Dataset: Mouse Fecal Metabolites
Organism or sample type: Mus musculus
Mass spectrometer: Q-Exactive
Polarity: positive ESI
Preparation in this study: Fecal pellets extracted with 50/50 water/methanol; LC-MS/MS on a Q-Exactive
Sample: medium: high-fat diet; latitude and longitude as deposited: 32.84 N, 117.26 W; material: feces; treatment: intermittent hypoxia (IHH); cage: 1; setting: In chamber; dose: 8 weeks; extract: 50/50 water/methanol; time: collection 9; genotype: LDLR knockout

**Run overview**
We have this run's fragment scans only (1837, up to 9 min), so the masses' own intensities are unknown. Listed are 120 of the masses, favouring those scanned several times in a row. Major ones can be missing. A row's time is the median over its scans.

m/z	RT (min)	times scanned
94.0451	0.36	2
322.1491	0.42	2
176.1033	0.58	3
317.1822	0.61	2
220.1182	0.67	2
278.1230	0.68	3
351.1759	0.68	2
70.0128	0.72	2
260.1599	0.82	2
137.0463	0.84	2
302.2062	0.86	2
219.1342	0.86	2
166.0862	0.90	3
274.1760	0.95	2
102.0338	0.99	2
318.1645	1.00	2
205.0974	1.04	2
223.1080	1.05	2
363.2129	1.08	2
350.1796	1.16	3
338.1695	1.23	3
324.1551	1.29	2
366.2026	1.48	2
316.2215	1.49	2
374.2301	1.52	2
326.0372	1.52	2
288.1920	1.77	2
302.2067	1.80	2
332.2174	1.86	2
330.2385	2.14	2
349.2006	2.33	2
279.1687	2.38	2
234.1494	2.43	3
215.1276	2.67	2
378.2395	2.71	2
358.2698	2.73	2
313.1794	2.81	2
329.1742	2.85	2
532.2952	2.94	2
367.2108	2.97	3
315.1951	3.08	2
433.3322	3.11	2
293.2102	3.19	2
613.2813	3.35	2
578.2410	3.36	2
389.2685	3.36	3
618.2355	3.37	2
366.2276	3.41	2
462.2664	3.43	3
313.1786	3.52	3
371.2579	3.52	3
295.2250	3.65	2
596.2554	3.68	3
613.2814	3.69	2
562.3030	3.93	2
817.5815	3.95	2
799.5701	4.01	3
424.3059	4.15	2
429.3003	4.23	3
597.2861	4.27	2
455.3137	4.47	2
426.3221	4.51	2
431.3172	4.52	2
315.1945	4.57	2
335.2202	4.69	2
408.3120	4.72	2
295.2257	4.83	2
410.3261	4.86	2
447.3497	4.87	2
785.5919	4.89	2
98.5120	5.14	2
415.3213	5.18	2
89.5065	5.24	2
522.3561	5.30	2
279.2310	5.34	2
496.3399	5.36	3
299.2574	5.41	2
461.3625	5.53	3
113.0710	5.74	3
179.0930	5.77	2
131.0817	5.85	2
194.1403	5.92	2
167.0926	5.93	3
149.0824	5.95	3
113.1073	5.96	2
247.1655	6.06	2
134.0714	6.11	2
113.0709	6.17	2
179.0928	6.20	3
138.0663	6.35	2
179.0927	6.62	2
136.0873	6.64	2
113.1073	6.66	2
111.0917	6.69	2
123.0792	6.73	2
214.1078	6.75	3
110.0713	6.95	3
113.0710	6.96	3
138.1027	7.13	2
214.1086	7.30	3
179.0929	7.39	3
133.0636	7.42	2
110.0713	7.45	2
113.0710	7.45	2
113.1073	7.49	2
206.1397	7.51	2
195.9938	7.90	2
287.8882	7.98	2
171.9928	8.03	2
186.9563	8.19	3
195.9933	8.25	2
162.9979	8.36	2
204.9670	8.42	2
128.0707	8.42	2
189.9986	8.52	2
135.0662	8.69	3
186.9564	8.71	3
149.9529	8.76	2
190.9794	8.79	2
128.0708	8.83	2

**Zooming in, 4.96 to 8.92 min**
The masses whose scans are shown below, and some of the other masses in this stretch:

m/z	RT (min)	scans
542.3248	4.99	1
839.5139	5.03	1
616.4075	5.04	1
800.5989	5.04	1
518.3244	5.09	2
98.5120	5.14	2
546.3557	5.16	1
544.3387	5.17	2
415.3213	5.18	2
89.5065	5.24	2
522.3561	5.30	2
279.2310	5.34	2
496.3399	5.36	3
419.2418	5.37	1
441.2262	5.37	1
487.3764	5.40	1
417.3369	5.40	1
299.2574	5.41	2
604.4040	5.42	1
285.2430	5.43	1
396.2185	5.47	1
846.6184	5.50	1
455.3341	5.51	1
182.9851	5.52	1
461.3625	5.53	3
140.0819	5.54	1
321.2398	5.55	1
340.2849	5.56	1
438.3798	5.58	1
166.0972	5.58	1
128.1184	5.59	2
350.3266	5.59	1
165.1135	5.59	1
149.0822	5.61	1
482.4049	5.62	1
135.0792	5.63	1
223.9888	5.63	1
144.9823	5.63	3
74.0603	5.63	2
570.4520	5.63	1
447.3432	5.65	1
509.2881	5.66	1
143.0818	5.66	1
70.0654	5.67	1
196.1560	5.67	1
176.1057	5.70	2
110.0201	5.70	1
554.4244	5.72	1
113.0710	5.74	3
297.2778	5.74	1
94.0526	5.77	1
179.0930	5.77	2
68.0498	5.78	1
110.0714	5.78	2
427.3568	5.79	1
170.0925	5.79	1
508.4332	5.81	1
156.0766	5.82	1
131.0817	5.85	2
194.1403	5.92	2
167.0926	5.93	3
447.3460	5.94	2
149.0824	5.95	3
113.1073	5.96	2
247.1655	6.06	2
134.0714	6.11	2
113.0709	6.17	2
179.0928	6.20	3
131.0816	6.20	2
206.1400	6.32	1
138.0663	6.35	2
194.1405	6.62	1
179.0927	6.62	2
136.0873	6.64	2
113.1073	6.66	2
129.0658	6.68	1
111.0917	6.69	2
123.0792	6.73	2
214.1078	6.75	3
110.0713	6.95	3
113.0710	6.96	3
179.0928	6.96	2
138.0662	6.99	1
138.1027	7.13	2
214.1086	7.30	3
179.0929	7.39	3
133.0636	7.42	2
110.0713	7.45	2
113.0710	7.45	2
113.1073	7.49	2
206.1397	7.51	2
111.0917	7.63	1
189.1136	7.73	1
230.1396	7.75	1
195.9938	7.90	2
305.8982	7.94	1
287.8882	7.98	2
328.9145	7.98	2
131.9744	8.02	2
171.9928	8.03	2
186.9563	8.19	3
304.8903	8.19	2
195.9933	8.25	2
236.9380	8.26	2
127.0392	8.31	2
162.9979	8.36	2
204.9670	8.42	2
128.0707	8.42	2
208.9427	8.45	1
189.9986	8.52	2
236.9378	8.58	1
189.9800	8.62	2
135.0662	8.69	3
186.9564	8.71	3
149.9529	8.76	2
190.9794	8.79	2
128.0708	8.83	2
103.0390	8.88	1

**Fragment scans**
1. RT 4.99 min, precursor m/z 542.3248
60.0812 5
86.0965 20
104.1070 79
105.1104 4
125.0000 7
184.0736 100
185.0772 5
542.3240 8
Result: Lipid: LPC 20:5 (C28H48NO7P, [M+H]+). Double-bond position and branching are not determined.
Peak formulas, by exact mass:
- 60.0812 C3H10N+
- 86.0965 C5H12N+
- 104.1070 C5H14NO+
- 125.0000 C2H6O4P+
- 184.0736 C5H15NO4P+
- 542.3240 C28H49NO7P+ (precursor)

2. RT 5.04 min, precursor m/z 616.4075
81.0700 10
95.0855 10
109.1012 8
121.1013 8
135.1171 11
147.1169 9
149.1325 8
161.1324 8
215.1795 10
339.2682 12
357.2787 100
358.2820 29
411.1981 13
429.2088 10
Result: Small ions: 161.1324 C12H17+, 149.1325 C11H17+, 147.1169 C11H15+, 135.1171 C10H15+, 121.1013 C9H13+, 109.1012 C8H13+, 95.0855 C7H11+, 81.0700 C6H9+.

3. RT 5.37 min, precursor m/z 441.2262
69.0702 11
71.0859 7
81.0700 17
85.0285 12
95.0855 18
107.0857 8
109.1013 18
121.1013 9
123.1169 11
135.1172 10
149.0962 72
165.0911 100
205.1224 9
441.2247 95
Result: Tentative composition C24H34NaO6+. This ion alone may not settle the call.
Peak formulas, by exact mass:
- 69.0702 C5H9+
- 71.0859 C5H11+
- 81.0700 C6H9+
- 85.0285 C4H5O2+
- 95.0855 C7H11+
- 107.0857 C8H11+
- 109.1013 C8H13+
- 121.1013 C9H13+
- 123.1169 C9H15+
- 135.1172 C10H15+
- 149.0962 C10H13O+
- 165.0911 C10H13O2+
- 205.1224 C13H17O2+
- 441.2247 C24H34NaO6+ (precursor)

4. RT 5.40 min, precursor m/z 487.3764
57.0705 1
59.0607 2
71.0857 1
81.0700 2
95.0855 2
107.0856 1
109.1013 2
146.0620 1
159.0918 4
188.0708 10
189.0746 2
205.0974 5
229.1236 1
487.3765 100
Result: Small ions: 159.0918 C10H11N2+, 109.1013 C8H13+, 107.0856 C8H11+, 95.0855 C7H11+, 81.0700 C6H9+, 71.0857 C5H11+, 59.0607 C2H7N2+, 57.0705 C4H9+. Possible markers: 159.0918 (tryptophan immonium).

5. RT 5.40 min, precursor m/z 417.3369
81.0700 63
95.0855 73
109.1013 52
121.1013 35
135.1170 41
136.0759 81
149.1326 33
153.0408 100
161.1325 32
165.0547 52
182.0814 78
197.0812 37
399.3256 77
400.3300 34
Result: Precursor loses H2O to 399.3256. Small ions: 161.1325 C12H17+, 149.1326 C11H17+, 135.1170 C10H15+, 121.1013 C9H13+, 109.1013 C8H13+, 95.0855 C7H11+, 81.0700 C6H9+.

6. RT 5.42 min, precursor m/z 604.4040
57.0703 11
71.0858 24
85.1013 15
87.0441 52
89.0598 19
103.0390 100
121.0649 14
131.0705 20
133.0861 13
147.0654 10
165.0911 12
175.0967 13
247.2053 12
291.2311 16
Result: Tentatively CCCCCCCCCc1ccc(OCCOCCOCCOCCOCCOCCOCCOCC(=O)O)cc1 or a related isomer (C31H54O10, [M+NH4]+). Likely class: Phenol ethers.
Chance of each structure for C31H54O10 [M+NH4]+:
- CCCCCCCCCc1ccc(OCCOCCOCCOCCOCCOCCOCCOCC(=O)O)cc1: 39%
- CCC(C)CCC(CC)c1ccc(OCCOCCOCCOCCOCCOCCOCCOCC(=O)O)cc1: 5%
- CCCCCCC(C)(C)c1ccc(OCCOCCOCCOCCOCCOCCOCCOCC(=O)O)cc1 (in silico): 3%
- other: 53%
Peak formulas, by exact mass:
- 57.0703 C4H9+
- 71.0858 C5H11+
- 85.1013 C6H13+
- 87.0441 C4H7O2+
- 89.0598 C4H9O2+
- 103.0390 C4H7O3+
- 121.0649 C8H9O+
- 131.0705 C6H11O3+
- 133.0861 C6H13O3+
- 147.0654 C6H11O4+
- 165.0911 C10H13O2+
- 175.0967 C8H15O4+
- 247.2053 C17H27O+
- 291.2311 C19H31O2+

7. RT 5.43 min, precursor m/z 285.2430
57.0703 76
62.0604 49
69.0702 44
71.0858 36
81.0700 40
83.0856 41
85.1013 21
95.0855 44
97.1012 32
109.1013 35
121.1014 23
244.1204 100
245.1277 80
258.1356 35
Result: Tentative composition C17H33O3+.
Peak formulas, by exact mass:
- 57.0703 C4H9+
- 69.0702 C5H9+
- 71.0858 C5H11+
- 81.0700 C6H9+
- 83.0856 C6H11+
- 85.1013 C6H13+
- 95.0855 C7H11+
- 97.1012 C7H13+
- 109.1013 C8H13+
- 121.1014 C9H13+

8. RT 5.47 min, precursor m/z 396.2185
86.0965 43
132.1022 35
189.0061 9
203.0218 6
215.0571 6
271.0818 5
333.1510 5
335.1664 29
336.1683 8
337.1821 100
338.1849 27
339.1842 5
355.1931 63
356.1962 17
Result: Formula candidates: C24H30NO4+, score 0.61; C21H34NO4S+, score 0.22. If right, neutral C24H29NO4, [M+H]+. Assuming C24H30NO4+: assigned product ions: 355.1931 C22H27O4+, 337.1821 C22H25O3+, 335.1664 C22H23O3+, 333.1510 C22H21O3+, 132.1022 C6H14NO2+, 86.0965 C5H12N+.

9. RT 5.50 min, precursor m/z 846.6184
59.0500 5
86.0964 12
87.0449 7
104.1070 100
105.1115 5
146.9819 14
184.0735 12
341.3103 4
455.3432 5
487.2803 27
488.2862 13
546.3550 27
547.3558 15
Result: Small ions: 104.1070 C5H14NO+, 87.0449 C4H7O2+, 86.0964 C5H12N+. Possible markers: 104.1070 (choline).

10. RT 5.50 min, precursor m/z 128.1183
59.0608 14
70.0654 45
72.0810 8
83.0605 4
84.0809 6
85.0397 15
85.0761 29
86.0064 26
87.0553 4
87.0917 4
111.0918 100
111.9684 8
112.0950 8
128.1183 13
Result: Likely formula C6H13N3 ([M+H]+, ion C6H14N3+).
Peak formulas, by exact mass:
- 59.0608 C2H7N2+
- 70.0654 C4H8N+
- 72.0810 C4H10N+
- 83.0605 C4H7N2+
- 84.0809 C5H10N+
- 85.0761 C4H9N2+
- 87.0917 C4H11N2+
- 111.0918 C6H11N2+
- 128.1183 C6H14N3+ (precursor)

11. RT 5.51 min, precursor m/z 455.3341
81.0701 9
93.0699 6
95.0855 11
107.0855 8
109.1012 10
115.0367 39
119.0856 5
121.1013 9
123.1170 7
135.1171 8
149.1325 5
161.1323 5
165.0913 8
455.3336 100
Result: Likely formula C24H48O6 ([M+Na]+, ion C24H48NaO6+). A better scan would help confirm this.
Peak formulas, by exact mass:
- 81.0701 C6H9+
- 93.0699 C7H9+
- 95.0855 C7H11+
- 107.0855 C8H11+
- 109.1012 C8H13+
- 115.0367 C3H8NaO3+
- 119.0856 C9H11+
- 121.1013 C9H13+
- 123.1170 C9H15+
- 135.1171 C10H15+
- 149.1325 C11H17+
- 161.1323 C12H17+
- 165.0913 C10H13O2+
- 455.3336 C24H48NaO6+ (precursor)

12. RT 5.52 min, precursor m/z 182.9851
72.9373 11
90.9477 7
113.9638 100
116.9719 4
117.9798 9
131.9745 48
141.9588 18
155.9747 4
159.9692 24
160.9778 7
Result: Reads as inorganic or metal-containing ion.

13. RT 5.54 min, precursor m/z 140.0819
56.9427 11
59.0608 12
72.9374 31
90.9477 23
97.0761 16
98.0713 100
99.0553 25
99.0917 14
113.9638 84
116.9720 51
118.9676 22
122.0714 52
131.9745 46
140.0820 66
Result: Likely formula C6H9N3O ([M+H]+, ion C6H10N3O+).

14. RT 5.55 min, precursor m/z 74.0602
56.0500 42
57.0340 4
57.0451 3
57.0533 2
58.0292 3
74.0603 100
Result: Likely formula C3H7NO ([M+H]+, ion C3H8NO+).
Chance of each structure for C3H7NO [M+H]+:
- Aminoacetone, CC(=O)CN: 42%
- Acetone oxime, CC(C)=NO: 6%
- N-Methylacetamide, CNC(C)=O: 3%
- 3-Aminopropanal, NCCC=O: 3%
- other: 46%
Peak formulas, by exact mass:
- 56.0500 C3H6N+
- 57.0340 C3H5O+
- 58.0292 C2H4NO+
- 74.0603 C3H8NO+ (precursor)

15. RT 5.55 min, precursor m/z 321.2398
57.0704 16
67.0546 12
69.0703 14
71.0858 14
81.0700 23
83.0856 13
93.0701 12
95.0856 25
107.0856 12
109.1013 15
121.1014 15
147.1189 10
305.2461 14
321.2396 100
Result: Likely formula C18H34O3 ([M+Na]+, ion C18H34NaO3+). Likely class: Fatty Acyls. This ion alone may not settle the call.
Peak formulas, by exact mass:
- 57.0704 C4H9+
- 67.0546 C5H7+
- 69.0703 C5H9+
- 71.0858 C5H11+
- 81.0700 C6H9+
- 83.0856 C6H11+
- 93.0701 C7H9+
- 95.0856 C7H11+
- 107.0856 C8H11+
- 109.1013 C8H13+
- 121.1014 C9H13+
- 321.2396 C18H34NaO3+ (precursor)

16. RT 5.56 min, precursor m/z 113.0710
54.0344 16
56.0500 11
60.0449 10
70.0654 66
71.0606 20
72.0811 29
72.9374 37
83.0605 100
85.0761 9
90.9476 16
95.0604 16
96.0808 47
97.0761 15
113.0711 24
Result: Likely formula C5H8N2O ([M+H]+, ion C5H9N2O+).
Peak formulas, by exact mass:
- 54.0344 C3H4N+
- 56.0500 C3H6N+
- 60.0449 C2H6NO+
- 70.0654 C4H8N+
- 71.0606 C3H7N2+
- 83.0605 C4H7N2+
- 85.0761 C4H9N2+
- 95.0604 C5H7N2+
- 113.0711 C5H9N2O+ (precursor)

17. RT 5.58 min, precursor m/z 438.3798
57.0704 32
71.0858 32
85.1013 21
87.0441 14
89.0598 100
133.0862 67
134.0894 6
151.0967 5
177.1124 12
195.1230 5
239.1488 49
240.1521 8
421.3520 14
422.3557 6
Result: Likely formula C23H48O6 ([M+NH4]+, ion C23H52NO6+).
Peak formulas, by exact mass:
- 57.0704 C4H9+
- 71.0858 C5H11+
- 85.1013 C6H13+
- 87.0441 C4H7O2+
- 151.0967 C6H15O4+
- 195.1230 C8H19O5+
- 239.1488 C10H23O6+
- 421.3520 C23H49O6+

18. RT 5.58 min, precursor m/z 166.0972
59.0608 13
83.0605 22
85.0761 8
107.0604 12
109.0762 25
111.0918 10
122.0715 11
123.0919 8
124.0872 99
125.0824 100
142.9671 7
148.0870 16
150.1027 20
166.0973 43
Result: Likely formula C8H11N3O ([M+H]+, ion C8H12N3O+). A better scan would help confirm this.
Chance of each structure for C8H11N3O [M+H]+:
- N-(2,5-dimethylpyrimidin-4-yl)acetamide, CC(=O)Nc1nc(C)ncc1C (in silico): 8%
- CC(=O)Nc1cnc(C)nc1C (in silico): 4%
- CC(=O)Nc1nc(C)cnc1C (in silico): 3%
- other: 85%
Peak formulas, by exact mass:
- 59.0608 C2H7N2+
- 83.0605 C4H7N2+
- 85.0761 C4H9N2+
- 107.0604 C6H7N2+
- 109.0762 C6H9N2+
- 111.0918 C6H11N2+
- 122.0715 C6H8N3+
- 123.0919 C7H11N2+
- 124.0872 C6H10N3+
- 148.0870 C8H10N3+
- 166.0973 C8H12N3O+ (precursor)

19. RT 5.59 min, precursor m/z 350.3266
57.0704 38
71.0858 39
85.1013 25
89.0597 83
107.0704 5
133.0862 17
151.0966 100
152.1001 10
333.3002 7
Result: Tentatively 2-[2-(2-tridecoxyethoxy)ethoxy]ethanol, CCCCCCCCCCCCCOCCOCCOCCO or a related isomer (C19H40O4, [M+NH4]+). Likely class: Organooxygen compounds.
Peak formulas, by exact mass:
- 57.0704 C4H9+
- 71.0858 C5H11+
- 85.1013 C6H13+
- 107.0704 C4H11O3+
- 151.0966 C6H15O4+
- 333.3002 C19H41O4+

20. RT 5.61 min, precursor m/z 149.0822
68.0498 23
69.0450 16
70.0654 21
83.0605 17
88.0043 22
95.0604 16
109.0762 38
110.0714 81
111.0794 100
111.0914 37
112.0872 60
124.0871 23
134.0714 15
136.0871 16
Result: The ion is C7H9N4+. A better scan would help confirm this.

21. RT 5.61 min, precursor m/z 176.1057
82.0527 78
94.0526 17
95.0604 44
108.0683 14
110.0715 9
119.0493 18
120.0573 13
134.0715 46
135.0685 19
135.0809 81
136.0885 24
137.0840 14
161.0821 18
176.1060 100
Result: Tentative composition C11H14NO+. This ion alone may not settle the call.

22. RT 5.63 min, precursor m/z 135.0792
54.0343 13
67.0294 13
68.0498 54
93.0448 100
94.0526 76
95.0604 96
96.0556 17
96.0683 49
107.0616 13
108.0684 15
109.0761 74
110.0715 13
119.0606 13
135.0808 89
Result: Tentative composition C9H11O+. A better scan would help confirm this. Some main peaks are unassigned, so the spectrum may be mixed.

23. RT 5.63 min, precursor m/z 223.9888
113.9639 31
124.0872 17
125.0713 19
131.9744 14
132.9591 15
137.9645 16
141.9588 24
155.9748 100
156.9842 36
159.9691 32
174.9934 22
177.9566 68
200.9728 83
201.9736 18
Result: Reads as inorganic or metal-containing ion.

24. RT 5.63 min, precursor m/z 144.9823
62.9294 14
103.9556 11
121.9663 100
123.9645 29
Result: Reads as inorganic or metal-containing ion.

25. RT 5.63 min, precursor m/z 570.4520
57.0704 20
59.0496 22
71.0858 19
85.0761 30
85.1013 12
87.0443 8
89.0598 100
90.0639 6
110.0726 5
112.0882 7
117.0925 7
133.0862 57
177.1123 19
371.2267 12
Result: Likely formula C29H60O9 ([M+NH4]+, ion C29H64NO9+).
Chance of each structure for C29H60O9 [M+NH4]+:
- CCCCCCCCCCCCCOCCOCCOCCOCCOCCOCCOCCOCCO: 22%
- CCCCCCCCCCCC(C)OCCOCCOCCOCCOCCOCCOCCOCCO: 15%
- other: 63%
Peak formulas, by exact mass:
- 57.0704 C4H9+
- 59.0496 C3H7O+
- 71.0858 C5H11+
- 85.1013 C6H13+
- 87.0443 C4H7O2+
- 89.0598 C4H9O2+
- 133.0862 C6H13O3+
- 177.1123 C8H17O4+
- 371.2267 C16H35O9+

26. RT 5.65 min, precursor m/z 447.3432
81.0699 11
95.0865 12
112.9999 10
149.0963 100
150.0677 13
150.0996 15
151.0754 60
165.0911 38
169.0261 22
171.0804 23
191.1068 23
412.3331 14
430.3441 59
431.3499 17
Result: Tentative composition C28H47O4+. A better scan would help confirm this.
Peak formulas, by exact mass:
- 81.0699 C6H9+
- 95.0865 C7H11+
- 149.0963 C10H13O+
- 150.0677 C9H10O2+•
- 151.0754 C9H11O2+
- 165.0911 C10H13O2+
- 171.0804 C12H11O+
- 191.1068 C12H15O2+
- 412.3331 C28H44O2+•
- 430.3441 C28H46O3+•

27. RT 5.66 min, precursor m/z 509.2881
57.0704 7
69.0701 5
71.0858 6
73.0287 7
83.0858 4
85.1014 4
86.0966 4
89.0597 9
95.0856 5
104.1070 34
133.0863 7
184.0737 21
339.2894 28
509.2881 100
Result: Small ions: 104.1070 C5H14NO+, 95.0856 C7H11+, 89.0597 C4H9O2+, 86.0966 C5H12N+, 85.1014 C6H13+, 83.0858 C6H11+, 73.0287 C3H5O2+, 71.0858 C5H11+, 69.0701 C5H9+, 57.0704 C4H9+. Possible markers: 104.1070 (choline), 89.0597 (polyethylene glycol unit).

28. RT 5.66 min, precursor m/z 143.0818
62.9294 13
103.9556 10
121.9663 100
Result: Tentative composition C6H11N2O2+. Some main peaks are unassigned, so the spectrum may be mixed.

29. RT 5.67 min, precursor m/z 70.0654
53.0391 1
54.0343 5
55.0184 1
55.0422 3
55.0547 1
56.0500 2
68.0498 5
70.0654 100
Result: Likely formula C4H7N ([M+H]+, ion C4H8N+).
Chance of each structure for C4H7N [M+H]+:
- 1-Pyrroline, C1=NCCC1: 15%
- 2-methylcyclopropan-1-imine, CC1CC1=N: 4%
- other: 81%
Peak formulas, by exact mass:
- 53.0391 C4H5+
- 54.0343 C3H4N+
- 56.0500 C3H6N+
- 70.0654 C4H8N+ (precursor)

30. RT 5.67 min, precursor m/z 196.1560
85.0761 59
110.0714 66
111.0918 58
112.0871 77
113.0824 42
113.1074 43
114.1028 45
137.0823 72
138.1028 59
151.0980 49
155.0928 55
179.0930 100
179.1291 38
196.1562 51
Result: Tentative composition C9H18N5+.
Peak formulas, by exact mass:
- 85.0761 C4H9N2+
- 110.0714 C5H8N3+
- 111.0918 C6H11N2+
- 112.0871 C5H10N3+
- 113.0824 C4H9N4+
- 113.1074 C6H13N2+
- 114.1028 C5H12N3+
- 137.0823 C6H9N4+
- 138.1028 C7H12N3+
- 151.0980 C7H11N4+
- 179.1291 C9H15N4+
- 196.1562 C9H18N5+ (precursor)

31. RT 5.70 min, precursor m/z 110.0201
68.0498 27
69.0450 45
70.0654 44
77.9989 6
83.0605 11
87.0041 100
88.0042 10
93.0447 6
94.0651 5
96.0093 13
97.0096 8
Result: Reads as inorganic or metal-containing ion. A better scan would help confirm this.

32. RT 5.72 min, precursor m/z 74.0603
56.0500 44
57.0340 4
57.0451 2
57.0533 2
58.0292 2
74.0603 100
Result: Likely formula C3H7NO ([M+H]+, ion C3H8NO+).
Chance of each structure for C3H7NO [M+H]+:
- Aminoacetone, CC(=O)CN: 42%
- Acetone oxime, CC(C)=NO: 6%
- N-Methylacetamide, CNC(C)=O: 3%
- 3-Aminopropanal, NCCC=O: 3%
- other: 46%
Peak formulas, by exact mass:
- 56.0500 C3H6N+
- 57.0340 C3H5O+
- 58.0292 C2H4NO+
- 74.0603 C3H8NO+ (precursor)

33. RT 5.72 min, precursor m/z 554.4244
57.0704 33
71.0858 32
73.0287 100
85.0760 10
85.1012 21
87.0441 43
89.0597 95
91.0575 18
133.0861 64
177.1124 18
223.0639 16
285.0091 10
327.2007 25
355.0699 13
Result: Likely formula C28H56O9 ([M+NH4]+, ion C28H60NO9+). A better scan would help confirm this.
Chance of each structure for C28H56O9 [M+NH4]+:
- CCCCCCCCCCCCCC(=O)OCCOCCOCCOCCOCCOCCOCCO: 23%
- other: 77%
Peak formulas, by exact mass:
- 57.0704 C4H9+
- 71.0858 C5H11+
- 73.0287 C3H5O2+
- 85.1012 C6H13+
- 87.0441 C4H7O2+
- 89.0597 C4H9O2+
- 133.0861 C6H13O3+
- 177.1124 C8H17O4+
- 327.2007 C14H31O8+

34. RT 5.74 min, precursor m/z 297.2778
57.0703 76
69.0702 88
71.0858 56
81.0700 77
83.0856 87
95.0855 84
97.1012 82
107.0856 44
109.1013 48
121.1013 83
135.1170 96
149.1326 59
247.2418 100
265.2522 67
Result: Tentatively the lipid FA 18:1 methyl ester (C19H36O2, [M+H]+).
Peak formulas, by exact mass:
- 57.0703 C4H9+
- 69.0702 C5H9+
- 71.0858 C5H11+
- 81.0700 C6H9+
- 83.0856 C6H11+
- 95.0855 C7H11+
- 97.1012 C7H13+
- 107.0856 C8H11+
- 109.1013 C8H13+
- 121.1013 C9H13+
- 135.1170 C10H15+
- 149.1326 C11H17+
- 247.2418 C18H31+
- 265.2522 C18H33O+

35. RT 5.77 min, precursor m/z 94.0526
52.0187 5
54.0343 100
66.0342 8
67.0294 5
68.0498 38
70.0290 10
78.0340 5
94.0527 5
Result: Small ions: 66.0342 C4H4N+, 54.0343 C3H4N+.

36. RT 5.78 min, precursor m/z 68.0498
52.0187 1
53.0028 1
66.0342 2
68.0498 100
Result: Likely formula C4H5N ([M+H]+, ion C4H6N+).

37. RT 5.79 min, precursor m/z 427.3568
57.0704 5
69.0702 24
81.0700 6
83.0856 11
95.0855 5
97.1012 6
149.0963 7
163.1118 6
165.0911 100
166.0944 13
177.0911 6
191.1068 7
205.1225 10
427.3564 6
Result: Likely formula C29H46O2 ([M+H]+, ion C29H47O2+). Likely class: Prenol lipids.
Chance of each structure for C29H46O2 [M+H]+:
- CC(C)=CCCC(C)=CCCC(C)CCCC1(C)CCc2c(C)c(O)c(C)c(C)c2O1: 49%
- other: 51%
Peak formulas, by exact mass:
- 57.0704 C4H9+
- 69.0702 C5H9+
- 81.0700 C6H9+
- 83.0856 C6H11+
- 95.0855 C7H11+
- 97.1012 C7H13+
- 149.0963 C10H13O+
- 163.1118 C11H15O+
- 165.0911 C10H13O2+
- 177.0911 C11H13O2+
- 191.1068 C12H15O2+
- 205.1225 C13H17O2+
- 427.3564 C29H47O2+ (precursor)

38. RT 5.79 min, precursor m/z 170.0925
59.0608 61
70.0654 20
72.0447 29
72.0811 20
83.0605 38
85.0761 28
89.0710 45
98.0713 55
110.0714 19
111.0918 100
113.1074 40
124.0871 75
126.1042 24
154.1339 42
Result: Likely formula C7H11N3O2 ([M+H]+, ion C7H12N3O2+).
Chance of each structure:
- 1-Methyl-L-histidine, Cn1cnc(CC(N)C(=O)O)c1 as [M+H]+: 6%
- 3-methylhistidine, C[n+]1c[nH]cc1CC(N)C(=O)O as [M+H]+: 6%
- 2-(1H-imidazol-5-ylmethylamino)propanoic acid, CC(NCc1cnc[nH]1)C(=O)O as [M+H]+: 4%
- other: 84%
Peak formulas, by exact mass:
- 59.0608 C2H7N2+
- 70.0654 C4H8N+
- 72.0447 C3H6NO+
- 72.0811 C4H10N+
- 83.0605 C4H7N2+
- 85.0761 C4H9N2+
- 89.0710 C3H9N2O+
- 98.0713 C4H8N3+
- 110.0714 C5H8N3+
- 111.0918 C6H11N2+
- 124.0871 C6H10N3+

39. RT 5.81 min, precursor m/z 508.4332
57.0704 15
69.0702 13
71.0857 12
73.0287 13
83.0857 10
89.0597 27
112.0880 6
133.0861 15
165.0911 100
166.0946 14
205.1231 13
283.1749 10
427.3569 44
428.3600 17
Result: Likely formula C31H54O4 ([M+NH4]+, ion C31H58NO4+).
Peak formulas, by exact mass:
- 57.0704 C4H9+
- 69.0702 C5H9+
- 71.0857 C5H11+
- 73.0287 C3H5O2+
- 83.0857 C6H11+
- 165.0911 C10H13O2+
- 205.1231 C13H17O2+
- 427.3569 C29H47O2+

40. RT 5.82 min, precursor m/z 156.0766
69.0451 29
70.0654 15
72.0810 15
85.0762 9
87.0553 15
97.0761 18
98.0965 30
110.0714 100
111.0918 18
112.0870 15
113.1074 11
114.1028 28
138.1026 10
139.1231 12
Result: Tentatively histidine, NC(Cc1c[nH]cn1)C(=O)O (C6H9N3O2, [M+H]+).
Chance of each structure for C6H9N3O2 [M+H]+:
- histidine, NC(Cc1c[nH]cn1)C(=O)O: 63%
- other: 37%
Peak formulas, by exact mass:
- 69.0451 C3H5N2+
- 70.0654 C4H8N+
- 72.0810 C4H10N+
- 85.0762 C4H9N2+
- 87.0553 C3H7N2O+
- 97.0761 C5H9N2+
- 110.0714 C5H8N3+
- 112.0870 C5H10N3+

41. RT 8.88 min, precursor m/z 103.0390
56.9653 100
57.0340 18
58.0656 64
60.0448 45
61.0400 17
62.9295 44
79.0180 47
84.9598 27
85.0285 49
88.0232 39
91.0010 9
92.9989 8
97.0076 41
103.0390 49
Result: Tentative composition C4H7O3+. Some main peaks are unassigned, so the spectrum may be mixed.

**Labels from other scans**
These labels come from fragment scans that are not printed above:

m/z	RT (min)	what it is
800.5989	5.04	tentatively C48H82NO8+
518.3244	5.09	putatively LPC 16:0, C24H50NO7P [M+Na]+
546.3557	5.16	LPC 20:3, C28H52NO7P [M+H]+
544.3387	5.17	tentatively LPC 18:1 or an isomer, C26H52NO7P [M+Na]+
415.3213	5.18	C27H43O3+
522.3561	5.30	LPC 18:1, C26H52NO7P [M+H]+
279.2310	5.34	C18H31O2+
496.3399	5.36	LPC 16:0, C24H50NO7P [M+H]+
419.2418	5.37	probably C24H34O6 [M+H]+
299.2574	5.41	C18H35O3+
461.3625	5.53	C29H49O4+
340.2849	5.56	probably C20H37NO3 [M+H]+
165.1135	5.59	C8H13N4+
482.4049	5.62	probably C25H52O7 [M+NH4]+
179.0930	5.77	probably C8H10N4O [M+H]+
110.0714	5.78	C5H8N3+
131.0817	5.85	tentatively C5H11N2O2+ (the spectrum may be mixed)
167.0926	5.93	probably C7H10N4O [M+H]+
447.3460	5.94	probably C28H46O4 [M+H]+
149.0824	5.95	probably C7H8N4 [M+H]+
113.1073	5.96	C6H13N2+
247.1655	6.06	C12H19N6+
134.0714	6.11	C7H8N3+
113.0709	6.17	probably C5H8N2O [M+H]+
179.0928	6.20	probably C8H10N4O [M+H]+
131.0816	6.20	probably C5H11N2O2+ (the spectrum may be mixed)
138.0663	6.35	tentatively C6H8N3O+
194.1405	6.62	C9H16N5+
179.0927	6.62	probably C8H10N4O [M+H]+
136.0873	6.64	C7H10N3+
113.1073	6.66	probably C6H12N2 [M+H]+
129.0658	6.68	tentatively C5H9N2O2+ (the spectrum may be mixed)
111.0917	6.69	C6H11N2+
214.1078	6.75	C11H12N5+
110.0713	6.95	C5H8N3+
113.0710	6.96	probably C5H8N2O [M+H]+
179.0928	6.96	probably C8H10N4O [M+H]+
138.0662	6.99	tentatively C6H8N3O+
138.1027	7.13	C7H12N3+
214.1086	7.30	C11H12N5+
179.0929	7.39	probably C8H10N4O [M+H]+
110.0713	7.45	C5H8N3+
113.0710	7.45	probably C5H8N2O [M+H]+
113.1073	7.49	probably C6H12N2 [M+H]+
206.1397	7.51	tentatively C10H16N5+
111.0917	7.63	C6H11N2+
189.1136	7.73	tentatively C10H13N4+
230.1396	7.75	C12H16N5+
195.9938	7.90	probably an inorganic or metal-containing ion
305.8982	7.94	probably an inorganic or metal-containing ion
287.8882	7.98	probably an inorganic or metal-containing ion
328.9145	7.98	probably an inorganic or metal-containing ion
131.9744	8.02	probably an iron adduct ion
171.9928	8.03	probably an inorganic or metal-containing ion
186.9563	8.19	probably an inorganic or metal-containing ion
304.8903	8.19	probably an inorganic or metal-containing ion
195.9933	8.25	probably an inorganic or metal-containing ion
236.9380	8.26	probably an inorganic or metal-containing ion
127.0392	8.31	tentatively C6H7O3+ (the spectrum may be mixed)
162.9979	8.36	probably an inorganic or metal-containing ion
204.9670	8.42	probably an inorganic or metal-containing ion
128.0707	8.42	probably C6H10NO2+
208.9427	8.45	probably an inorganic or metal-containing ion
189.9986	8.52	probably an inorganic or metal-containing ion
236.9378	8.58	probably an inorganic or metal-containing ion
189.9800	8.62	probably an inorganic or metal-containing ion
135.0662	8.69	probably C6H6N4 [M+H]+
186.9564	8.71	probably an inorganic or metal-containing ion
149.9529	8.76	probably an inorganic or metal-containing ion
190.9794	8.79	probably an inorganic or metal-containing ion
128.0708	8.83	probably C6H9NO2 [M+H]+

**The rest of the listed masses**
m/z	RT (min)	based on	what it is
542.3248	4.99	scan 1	LPC 20:5, C28H48NO7P [M+H]+
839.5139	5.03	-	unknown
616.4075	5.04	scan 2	unknown
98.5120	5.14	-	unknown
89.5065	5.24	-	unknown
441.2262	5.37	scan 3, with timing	probably [M+Na]+ of the molecule that gives 419.2418 (C24H34O6)
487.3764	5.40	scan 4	unknown
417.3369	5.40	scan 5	unknown
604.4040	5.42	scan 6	tentatively CCCCCCCCCc1ccc(OCCOCCOCCOCCOCCOCCOCCOCC(=O)O)cc1 or an isomer, C31H54O10 [M+NH4]+, usually a lab contaminant
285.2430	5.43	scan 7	tentatively C17H33O3+
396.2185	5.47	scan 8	unknown
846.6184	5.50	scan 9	unknown
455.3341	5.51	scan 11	probably C24H48O6 [M+Na]+
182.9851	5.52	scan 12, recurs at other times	probably an inorganic or metal-containing ion (perhaps background, or a peak's tail)
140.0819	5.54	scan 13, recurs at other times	probably C6H9N3O [M+H]+ (perhaps background, or a peak's tail)
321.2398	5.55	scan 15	probably C18H34O3 [M+Na]+
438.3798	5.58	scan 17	probably C23H48O6 [M+NH4]+
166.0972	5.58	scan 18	probably C8H11N3O [M+H]+
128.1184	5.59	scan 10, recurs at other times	probably C6H13N3 [M+H]+ (perhaps background, or a peak's tail)
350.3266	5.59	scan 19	tentatively 2-[2-(2-tridecoxyethoxy)ethoxy]ethanol or an isomer, C19H40O4 [M+NH4]+, usually a lab contaminant
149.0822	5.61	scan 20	probably C7H9N4+
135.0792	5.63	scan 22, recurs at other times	tentatively C9H11O+ (the spectrum may be mixed) (perhaps background, or a peak's tail)
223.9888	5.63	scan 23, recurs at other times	probably an inorganic or metal-containing ion (perhaps background, or a peak's tail)
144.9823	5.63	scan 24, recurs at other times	probably an inorganic or metal-containing ion (perhaps background, or a peak's tail)
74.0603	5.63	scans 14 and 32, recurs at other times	probably C3H7NO [M+H]+ (perhaps background, or a peak's tail)
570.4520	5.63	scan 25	probably C29H60O9 [M+NH4]+
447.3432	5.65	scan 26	tentatively C28H47O4+
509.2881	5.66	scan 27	unknown
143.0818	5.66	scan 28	tentatively C6H11N2O2+ (the spectrum may be mixed)
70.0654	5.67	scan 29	probably C4H7N [M+H]+
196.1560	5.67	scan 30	tentatively C9H18N5+
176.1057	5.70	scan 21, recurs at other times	tentatively C11H14NO+ (perhaps background, or a peak's tail)
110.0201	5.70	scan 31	probably an inorganic or metal-containing ion
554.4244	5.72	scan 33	probably C28H56O9 [M+NH4]+
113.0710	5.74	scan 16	probably C5H8N2O [M+H]+
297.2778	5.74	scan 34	tentatively FA 18:1 methyl ester, C19H36O2 [M+H]+
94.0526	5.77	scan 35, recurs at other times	unknown (perhaps background, or a peak's tail)
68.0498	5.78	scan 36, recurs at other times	probably C4H5N [M+H]+ (perhaps background, or a peak's tail)
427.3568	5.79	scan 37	probably C29H46O2 [M+H]+
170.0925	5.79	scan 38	probably C7H11N3O2 [M+H]+
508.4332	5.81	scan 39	probably C31H54O4 [M+NH4]+
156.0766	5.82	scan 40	tentatively histidine, C6H9N3O2 [M+H]+
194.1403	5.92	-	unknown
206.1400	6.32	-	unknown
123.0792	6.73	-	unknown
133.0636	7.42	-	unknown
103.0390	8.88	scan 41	tentatively C4H7O3+ (the spectrum may be mixed)

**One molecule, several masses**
- At 5.37 min, 2 masses probably come from one molecule, C24H34O6: 419.2418 [M+H]+ and 441.2262 [M+Na]+.